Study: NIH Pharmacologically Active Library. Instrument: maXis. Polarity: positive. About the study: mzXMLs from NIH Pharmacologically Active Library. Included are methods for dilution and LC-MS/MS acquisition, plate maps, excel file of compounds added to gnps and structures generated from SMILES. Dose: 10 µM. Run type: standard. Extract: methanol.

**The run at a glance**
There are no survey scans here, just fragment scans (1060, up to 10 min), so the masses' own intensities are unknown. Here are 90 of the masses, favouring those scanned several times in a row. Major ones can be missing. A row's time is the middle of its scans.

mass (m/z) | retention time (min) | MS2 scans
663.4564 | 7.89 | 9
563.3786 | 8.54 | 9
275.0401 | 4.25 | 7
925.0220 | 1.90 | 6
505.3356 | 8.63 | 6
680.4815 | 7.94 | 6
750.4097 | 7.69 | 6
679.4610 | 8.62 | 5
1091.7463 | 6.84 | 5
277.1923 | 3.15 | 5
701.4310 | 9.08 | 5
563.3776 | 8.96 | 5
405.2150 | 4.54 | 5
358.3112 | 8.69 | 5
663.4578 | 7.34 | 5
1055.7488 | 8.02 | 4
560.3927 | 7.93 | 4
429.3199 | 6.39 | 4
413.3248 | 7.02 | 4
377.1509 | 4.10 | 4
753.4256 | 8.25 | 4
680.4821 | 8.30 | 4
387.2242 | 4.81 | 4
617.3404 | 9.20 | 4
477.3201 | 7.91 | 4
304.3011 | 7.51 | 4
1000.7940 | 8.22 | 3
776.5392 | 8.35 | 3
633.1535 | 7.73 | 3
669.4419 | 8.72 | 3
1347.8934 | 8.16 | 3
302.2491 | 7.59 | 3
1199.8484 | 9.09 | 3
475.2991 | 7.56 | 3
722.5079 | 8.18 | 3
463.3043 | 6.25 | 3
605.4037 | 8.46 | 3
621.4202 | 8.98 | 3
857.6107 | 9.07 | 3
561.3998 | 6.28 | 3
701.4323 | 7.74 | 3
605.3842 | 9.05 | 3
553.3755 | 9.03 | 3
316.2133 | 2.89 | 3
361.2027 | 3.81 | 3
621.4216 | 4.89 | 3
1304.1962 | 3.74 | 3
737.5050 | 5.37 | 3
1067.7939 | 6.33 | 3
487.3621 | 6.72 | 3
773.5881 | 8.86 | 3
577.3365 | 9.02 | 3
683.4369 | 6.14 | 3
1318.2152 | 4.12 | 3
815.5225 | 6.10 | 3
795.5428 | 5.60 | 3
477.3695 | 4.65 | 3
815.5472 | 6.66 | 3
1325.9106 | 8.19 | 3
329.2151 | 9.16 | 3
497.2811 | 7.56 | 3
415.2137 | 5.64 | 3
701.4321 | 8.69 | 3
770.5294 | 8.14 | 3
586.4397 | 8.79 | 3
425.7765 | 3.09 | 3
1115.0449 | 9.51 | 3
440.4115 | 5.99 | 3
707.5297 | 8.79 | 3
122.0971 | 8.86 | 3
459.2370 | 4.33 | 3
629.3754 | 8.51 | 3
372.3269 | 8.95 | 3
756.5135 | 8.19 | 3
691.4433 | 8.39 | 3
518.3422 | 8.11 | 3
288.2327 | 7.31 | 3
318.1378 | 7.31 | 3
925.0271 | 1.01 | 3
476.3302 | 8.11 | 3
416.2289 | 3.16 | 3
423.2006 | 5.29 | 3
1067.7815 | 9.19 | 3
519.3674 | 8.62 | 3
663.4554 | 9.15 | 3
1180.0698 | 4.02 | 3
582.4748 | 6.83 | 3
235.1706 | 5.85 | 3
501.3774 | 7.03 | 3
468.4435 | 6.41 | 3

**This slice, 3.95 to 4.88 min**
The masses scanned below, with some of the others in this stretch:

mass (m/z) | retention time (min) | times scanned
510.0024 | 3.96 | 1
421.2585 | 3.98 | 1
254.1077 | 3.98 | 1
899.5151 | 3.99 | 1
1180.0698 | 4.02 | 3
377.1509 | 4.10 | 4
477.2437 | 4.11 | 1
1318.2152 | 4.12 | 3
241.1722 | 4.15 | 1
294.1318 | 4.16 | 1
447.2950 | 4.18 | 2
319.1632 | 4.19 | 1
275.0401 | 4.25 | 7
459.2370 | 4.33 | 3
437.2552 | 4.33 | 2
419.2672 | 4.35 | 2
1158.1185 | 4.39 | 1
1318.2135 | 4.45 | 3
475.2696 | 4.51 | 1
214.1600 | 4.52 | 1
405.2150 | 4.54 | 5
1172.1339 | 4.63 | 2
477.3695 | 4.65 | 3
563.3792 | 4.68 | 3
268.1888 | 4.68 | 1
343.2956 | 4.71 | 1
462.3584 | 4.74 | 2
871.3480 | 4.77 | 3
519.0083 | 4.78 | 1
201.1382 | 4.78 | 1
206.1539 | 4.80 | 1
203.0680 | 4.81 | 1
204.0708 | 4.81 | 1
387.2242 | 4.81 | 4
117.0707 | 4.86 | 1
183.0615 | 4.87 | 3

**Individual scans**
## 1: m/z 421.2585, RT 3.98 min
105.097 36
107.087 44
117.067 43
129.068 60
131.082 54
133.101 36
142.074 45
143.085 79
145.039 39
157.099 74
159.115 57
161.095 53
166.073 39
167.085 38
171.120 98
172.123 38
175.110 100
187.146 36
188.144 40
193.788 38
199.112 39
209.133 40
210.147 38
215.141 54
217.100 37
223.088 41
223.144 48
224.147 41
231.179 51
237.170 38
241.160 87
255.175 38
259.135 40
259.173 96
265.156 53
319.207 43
Best ion formula, uncertain: C24H37O6+. Estimated probability 0.83.
Peak formulas, by exact mass: 107.087: C8H11+ | 129.068: C10H9+ | 133.101: C10H13+ | 143.085: C11H11+ | 157.099: C12H13+ | 159.115: C12H15+ | 161.095: C11H13O+ | 167.085: C13H11+ | 175.110: C12H15O+ | 187.146: C14H19+ | 199.112: C14H15O+ | 209.133: C16H17+ | 215.141: C15H19O+ | 217.100: C17H13+ | 237.170: C11H25O5+ | 241.160: C17H21O+ | 255.175: C18H23O+ | 259.135: C16H19O3+

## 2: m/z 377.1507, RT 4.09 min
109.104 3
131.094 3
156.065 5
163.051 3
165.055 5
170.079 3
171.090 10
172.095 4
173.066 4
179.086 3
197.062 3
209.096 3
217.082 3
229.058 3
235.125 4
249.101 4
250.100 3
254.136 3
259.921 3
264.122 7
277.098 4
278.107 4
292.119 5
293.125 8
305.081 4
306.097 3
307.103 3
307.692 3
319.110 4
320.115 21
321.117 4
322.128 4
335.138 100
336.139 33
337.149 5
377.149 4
Tentatively CCc1cc2c(=O)c(-c3nc4ccccc4n3C)c(C)oc2cc1OC(C)=O (C22H20N2O4, [M+H]+). Estimated probability 0.59.
Chance of each structure for C22H20N2O4 [M+H]+: CCc1cc2c(=O)c(-c3nc4ccccc4n3C)c(C)oc2cc1OC(C)=O (0.59) | none of these (0.41)
Peak formulas, by exact mass: 156.065: C7H10NO3+ | 165.055: C9H9O3+ | 171.090: C11H11N2+ | 277.098: C17H13N2O2+ | 293.125: C18H17N2O2+ (C4H4O2 lost) | 305.081: C19H13O4+ (C3H8N2 lost) | 335.138: C20H19N2O3+ (C2H2O lost) | 377.149: C22H21N2O4+ (precursor)

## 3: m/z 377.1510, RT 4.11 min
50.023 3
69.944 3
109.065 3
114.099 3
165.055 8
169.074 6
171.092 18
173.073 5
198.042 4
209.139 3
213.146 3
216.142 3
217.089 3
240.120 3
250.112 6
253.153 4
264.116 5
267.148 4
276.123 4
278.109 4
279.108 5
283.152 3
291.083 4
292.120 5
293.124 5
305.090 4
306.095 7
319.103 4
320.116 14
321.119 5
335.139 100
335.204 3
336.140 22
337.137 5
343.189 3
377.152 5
[M+H]+ of C22H20N2O4, probably CCc1cc2c(=O)c(-c3nc4ccccc4n3C)c(C)oc2cc1OC(C)=O. Estimated probability 0.83.
Chance of each structure for C22H20N2O4 [M+H]+: CCc1cc2c(=O)c(-c3nc4ccccc4n3C)c(C)oc2cc1OC(C)=O (0.83) | none of these (0.17)
Peak formulas, by exact mass: 165.055: C9H9O3+ | 169.074: C11H9N2+ | 171.092: C11H11N2+ | 319.103: C19H15N2O3+ (C3H6O lost) | 335.139: C20H19N2O3+ (C2H2O lost) | 377.152: C22H21N2O4+ (precursor)

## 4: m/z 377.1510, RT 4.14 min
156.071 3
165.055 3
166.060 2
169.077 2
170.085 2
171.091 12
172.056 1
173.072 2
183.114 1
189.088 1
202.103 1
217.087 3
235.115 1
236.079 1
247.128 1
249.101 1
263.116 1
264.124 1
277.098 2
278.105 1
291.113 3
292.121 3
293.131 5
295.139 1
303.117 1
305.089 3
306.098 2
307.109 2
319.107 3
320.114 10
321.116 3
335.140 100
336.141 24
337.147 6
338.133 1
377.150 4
Tentatively CCc1cc2c(=O)c(-c3nc4ccccc4n3C)c(C)oc2cc1OC(C)=O or a related isomer (C22H20N2O4, [M+H]+). Estimated probability 0.51. Likely class: Benzopyrans.
Chance of each structure for C22H20N2O4 [M+H]+: CCc1cc2c(=O)c(-c3nc4ccccc4n3C)c(C)oc2cc1OC(C)=O (0.24) | none of these (0.76)
Peak formulas, by exact mass: 171.091: C11H11N2+ | 335.140: C20H19N2O3+ (C2H2O lost) | 377.150: C22H21N2O4+ (precursor)

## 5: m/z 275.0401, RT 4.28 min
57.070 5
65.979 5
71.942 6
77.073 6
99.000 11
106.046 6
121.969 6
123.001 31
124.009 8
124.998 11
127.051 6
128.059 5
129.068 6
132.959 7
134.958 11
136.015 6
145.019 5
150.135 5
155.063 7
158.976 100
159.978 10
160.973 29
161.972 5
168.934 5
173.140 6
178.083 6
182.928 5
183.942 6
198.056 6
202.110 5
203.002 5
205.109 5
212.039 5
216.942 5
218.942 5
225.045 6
Best ion formula, uncertain: C16H13Cl2+. Estimated probability 0.65.
Peak formulas, by exact mass: 57.070: C4H9+ | 99.000: C5H4Cl+ | 123.001: C7H4Cl+ | 129.068: C10H9+ | 132.959: C5H3Cl2+ | 158.976: C7H5Cl2+ | 225.045: C15H10Cl+ (CH3Cl lost)

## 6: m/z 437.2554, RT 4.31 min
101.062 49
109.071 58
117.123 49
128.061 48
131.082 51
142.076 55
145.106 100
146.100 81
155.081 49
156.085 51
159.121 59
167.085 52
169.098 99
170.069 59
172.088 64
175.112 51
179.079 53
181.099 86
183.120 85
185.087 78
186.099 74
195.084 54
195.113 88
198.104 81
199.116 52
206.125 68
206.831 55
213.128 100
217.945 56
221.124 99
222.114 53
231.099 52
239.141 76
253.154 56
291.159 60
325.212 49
Best ion formula, uncertain: C28H34N2NaO+. This ion alone may not settle the call. Much of the strong signal is not assigned to this ion.

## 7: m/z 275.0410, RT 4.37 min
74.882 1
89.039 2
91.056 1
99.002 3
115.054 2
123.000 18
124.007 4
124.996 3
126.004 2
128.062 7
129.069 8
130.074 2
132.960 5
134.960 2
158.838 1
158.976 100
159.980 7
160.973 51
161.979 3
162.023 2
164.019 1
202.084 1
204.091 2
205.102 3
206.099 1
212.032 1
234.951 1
Best ion formula, uncertain: C16H13Cl2+. Estimated probability 0.65.
Peak formulas, by exact mass: 123.000: C7H4Cl+ | 129.069: C10H9+ | 132.960: C5H3Cl2+ | 158.976: C7H5Cl2+

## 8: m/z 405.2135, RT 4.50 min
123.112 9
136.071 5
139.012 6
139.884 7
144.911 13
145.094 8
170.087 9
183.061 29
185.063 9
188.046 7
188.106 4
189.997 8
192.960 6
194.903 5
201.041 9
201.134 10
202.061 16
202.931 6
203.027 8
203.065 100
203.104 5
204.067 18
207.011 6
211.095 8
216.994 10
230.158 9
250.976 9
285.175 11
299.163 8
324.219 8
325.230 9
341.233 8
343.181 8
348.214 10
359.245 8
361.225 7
[M+H]+ of C26H26F2N2, probably flunarizine, Fc1ccc(C(c2ccc(F)cc2)N2CCN(CC=Cc3ccccc3)CC2)cc1. Estimated probability 0.79.
Chance of each structure for C26H26F2N2 [M+H]+: flunarizine, Fc1ccc(C(c2ccc(F)cc2)N2CCN(CC=Cc3ccccc3)CC2)cc1 (0.79) | none of these (0.21)
Peak formulas, by exact mass: 183.061: C13H8F+ | 203.065: C13H9F2+ (piece *C(c1ccc(F)cc1)c1ccc(F)cc1) | 285.175: C18H22FN2+ | 299.163: C20H21F2+ | 343.181: C25H24F+ (CH3FN2 lost) | 348.214: C24H27FN+ (C2FN lost)

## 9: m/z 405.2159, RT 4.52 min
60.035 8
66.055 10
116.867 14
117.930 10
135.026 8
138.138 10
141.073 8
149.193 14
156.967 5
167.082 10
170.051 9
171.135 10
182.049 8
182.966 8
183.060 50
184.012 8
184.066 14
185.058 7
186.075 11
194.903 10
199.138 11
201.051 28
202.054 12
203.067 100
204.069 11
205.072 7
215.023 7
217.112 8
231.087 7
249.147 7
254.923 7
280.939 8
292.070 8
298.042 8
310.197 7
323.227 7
Tentatively flunarizine, Fc1ccc(C(c2ccc(F)cc2)N2CCN(CC=Cc3ccccc3)CC2)cc1 (C26H26F2N2, [M+H]+). Estimated probability 0.61.
Chance of each structure for C26H26F2N2 [M+H]+: flunarizine, Fc1ccc(C(c2ccc(F)cc2)N2CCN(CC=Cc3ccccc3)CC2)cc1 (0.61) | none of these (0.39)
Peak formulas, by exact mass: 183.060: C13H8F+ | 201.051: C13H7F2+ | 203.067: C13H9F2+ | 217.112: C13H14FN2+ | 249.147: C16H19F2+ | 310.197: C21H25FN+ (C5H2FN lost)

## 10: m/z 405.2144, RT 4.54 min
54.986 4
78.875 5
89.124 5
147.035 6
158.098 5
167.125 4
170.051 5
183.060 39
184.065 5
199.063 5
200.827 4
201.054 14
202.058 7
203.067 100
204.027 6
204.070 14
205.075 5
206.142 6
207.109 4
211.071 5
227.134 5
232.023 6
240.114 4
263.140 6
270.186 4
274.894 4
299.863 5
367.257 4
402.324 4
Tentatively flunarizine, Fc1ccc(C(c2ccc(F)cc2)N2CCN(CC=Cc3ccccc3)CC2)cc1 (C26H26F2N2, [M+H]+). This scan alone may not settle the call. Estimated probability 0.57.
Chance of each structure for C26H26F2N2 [M+H]+: flunarizine, Fc1ccc(C(c2ccc(F)cc2)N2CCN(CC=Cc3ccccc3)CC2)cc1 (0.57) | none of these (0.43)
Peak formulas, by exact mass: 147.035: C8H4FN2+ | 183.060: C13H8F+ | 203.067: C13H9F2+ | 227.134: C12H17F2N2+

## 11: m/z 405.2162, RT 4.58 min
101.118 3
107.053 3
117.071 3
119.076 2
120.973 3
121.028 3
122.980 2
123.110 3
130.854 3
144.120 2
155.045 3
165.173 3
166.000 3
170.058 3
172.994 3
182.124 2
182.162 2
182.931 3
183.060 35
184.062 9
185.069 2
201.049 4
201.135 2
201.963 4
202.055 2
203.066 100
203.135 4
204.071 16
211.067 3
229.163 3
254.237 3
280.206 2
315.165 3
Tentatively flunarizine, Fc1ccc(C(c2ccc(F)cc2)N2CCN(CC=Cc3ccccc3)CC2)cc1 (C26H26F2N2, [M+H]+). Estimated probability 0.65.
Chance of each structure for C26H26F2N2 [M+H]+: flunarizine, Fc1ccc(C(c2ccc(F)cc2)N2CCN(CC=Cc3ccccc3)CC2)cc1 (0.65) | none of these (0.35)
Peak formulas, by exact mass: 183.060: C13H8F+ | 201.049: C13H7F2+ | 203.066: C13H9F2+ | 203.135: C10H17F2N2+

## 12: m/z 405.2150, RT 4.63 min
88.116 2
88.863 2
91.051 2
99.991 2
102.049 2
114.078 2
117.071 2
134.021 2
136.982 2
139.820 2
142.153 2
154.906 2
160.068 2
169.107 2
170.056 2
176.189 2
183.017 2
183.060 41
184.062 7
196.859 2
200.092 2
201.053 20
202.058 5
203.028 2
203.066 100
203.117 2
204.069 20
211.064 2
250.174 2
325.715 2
Tentatively flunarizine, Fc1ccc(C(c2ccc(F)cc2)N2CCN(CC=Cc3ccccc3)CC2)cc1 (C26H26F2N2, [M+H]+). Estimated probability 0.67. Likely class: Benzene and substituted derivatives.
Chance of each structure for C26H26F2N2 [M+H]+: flunarizine, Fc1ccc(C(c2ccc(F)cc2)N2CCN(CC=Cc3ccccc3)CC2)cc1 (0.67) | none of these (0.33)
Peak formulas, by exact mass: 183.060: C13H8F+ | 203.066: C13H9F2+

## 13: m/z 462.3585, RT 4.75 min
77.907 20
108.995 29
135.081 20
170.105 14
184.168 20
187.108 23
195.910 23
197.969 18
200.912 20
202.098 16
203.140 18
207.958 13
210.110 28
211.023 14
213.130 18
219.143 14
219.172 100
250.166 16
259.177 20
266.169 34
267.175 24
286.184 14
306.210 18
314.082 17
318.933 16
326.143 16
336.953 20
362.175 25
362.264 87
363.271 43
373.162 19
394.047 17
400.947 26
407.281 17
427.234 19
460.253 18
Best ion formula, uncertain: C28H48NO4+. Much of the strong signal is not assigned to this ion.

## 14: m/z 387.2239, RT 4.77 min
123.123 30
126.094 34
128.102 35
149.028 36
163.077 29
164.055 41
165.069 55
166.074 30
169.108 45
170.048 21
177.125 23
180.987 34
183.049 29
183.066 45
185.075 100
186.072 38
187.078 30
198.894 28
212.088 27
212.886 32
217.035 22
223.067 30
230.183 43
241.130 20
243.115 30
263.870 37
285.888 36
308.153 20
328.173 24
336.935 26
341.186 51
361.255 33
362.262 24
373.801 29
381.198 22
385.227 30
Composition C26H28FN2+; not identified further. This scan alone may not settle the call. Much of the strong signal is not assigned to this ion.

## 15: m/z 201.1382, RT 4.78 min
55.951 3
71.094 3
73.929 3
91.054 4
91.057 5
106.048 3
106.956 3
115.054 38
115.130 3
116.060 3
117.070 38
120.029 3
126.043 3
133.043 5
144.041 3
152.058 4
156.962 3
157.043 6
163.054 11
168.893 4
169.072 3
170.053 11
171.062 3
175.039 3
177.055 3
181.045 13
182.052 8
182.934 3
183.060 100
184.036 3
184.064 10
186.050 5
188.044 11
Best ion formula, uncertain: C13H17N2+. Much of the strong signal is not assigned to this ion.

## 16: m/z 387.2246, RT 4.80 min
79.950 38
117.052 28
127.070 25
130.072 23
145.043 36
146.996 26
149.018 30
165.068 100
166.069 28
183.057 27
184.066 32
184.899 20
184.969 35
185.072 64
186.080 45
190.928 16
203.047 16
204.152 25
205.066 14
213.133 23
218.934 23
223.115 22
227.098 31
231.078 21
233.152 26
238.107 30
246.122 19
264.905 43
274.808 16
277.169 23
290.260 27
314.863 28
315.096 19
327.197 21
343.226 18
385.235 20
Composition C26H28FN2+; not identified further. This scan alone may not settle the call. Much of the strong signal is not assigned to this ion.

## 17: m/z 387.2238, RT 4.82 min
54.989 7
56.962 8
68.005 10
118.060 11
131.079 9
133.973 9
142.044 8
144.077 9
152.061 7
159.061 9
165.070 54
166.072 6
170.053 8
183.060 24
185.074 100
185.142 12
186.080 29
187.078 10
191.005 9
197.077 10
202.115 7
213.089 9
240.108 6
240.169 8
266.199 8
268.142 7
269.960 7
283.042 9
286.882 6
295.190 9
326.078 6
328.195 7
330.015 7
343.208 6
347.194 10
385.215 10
[M+H]+ of C26H27FN2, probably Fc1ccc(C(c2ccccc2)N2CCN(CC=Cc3ccccc3)CC2)cc1. Estimated probability 0.72.
Chance of each structure for C26H27FN2 [M+H]+: Fc1ccc(C(c2ccccc2)N2CCN(CC=Cc3ccccc3)CC2)cc1 (0.72) | none of these (0.28)
Peak formulas, by exact mass: 159.061: C11H8F+ | 165.070: C13H9+ | 183.060: C13H8F+ | 185.074: C13H10F+ (piece *C(c1ccccc1)c1ccc(F)cc1) | 185.142: C10H18FN2+ | 197.077: C14H10F+ | 347.194: C23H24FN2+ (C3H4 lost)

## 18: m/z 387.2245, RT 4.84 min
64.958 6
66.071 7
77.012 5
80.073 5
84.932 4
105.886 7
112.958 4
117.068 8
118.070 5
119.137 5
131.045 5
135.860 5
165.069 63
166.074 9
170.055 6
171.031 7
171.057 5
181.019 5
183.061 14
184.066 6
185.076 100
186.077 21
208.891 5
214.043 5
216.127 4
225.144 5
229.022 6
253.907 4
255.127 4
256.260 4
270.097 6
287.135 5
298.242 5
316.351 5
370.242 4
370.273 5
[M+H]+ of C26H27FN2, probably Fc1ccc(C(c2ccccc2)N2CCN(CC=Cc3ccccc3)CC2)cc1. Estimated probability 0.81.
Chance of each structure for C26H27FN2 [M+H]+: Fc1ccc(C(c2ccccc2)N2CCN(CC=Cc3ccccc3)CC2)cc1 (0.81) | none of these (0.19)
Peak formulas, by exact mass: 77.012: C4HN2+ | 165.069: C13H9+ | 183.061: C13H8F+ | 185.076: C13H10F+ (piece *C(c1ccccc1)c1ccc(F)cc1) | 255.127: C16H16FN2+

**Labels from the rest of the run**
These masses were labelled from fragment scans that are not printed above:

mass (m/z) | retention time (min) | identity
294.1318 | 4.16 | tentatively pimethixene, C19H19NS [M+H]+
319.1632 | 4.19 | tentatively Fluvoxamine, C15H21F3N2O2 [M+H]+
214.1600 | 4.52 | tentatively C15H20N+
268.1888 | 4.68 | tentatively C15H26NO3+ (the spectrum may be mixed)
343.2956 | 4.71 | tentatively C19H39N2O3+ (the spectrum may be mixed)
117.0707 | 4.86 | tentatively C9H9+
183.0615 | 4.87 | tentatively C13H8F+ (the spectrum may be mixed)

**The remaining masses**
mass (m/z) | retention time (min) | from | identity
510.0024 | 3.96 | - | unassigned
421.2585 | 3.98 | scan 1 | tentatively C24H37O6+
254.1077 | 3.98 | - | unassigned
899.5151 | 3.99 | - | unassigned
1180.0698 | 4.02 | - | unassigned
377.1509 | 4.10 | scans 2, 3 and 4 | likely CCc1cc2c(=O)c(-c3nc4ccccc4n3C)c(C)oc2cc1OC(C)=O, C22H20N2O4 [M+H]+
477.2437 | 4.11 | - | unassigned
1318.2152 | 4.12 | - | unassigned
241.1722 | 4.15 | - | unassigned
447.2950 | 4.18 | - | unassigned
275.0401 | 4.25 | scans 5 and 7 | tentatively C16H13Cl2+
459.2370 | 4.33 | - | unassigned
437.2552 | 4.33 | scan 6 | tentatively C28H34N2NaO+ (the spectrum may be mixed)
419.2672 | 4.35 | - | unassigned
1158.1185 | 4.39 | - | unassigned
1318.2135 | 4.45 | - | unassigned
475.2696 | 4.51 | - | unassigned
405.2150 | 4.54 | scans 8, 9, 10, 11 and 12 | likely flunarizine, C26H26F2N2 [M+H]+
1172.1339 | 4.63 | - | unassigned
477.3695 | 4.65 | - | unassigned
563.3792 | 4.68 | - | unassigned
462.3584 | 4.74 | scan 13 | tentatively C28H48NO4+ (the spectrum may be mixed)
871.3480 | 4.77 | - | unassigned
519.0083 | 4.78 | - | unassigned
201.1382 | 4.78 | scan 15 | tentatively C13H17N2+ (the spectrum may be mixed)
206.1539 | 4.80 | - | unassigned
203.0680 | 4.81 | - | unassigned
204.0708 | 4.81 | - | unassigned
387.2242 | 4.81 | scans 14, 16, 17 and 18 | likely Fc1ccc(C(c2ccccc2)N2CCN(CC=Cc3ccccc3)CC2)cc1, C26H27FN2 [M+H]+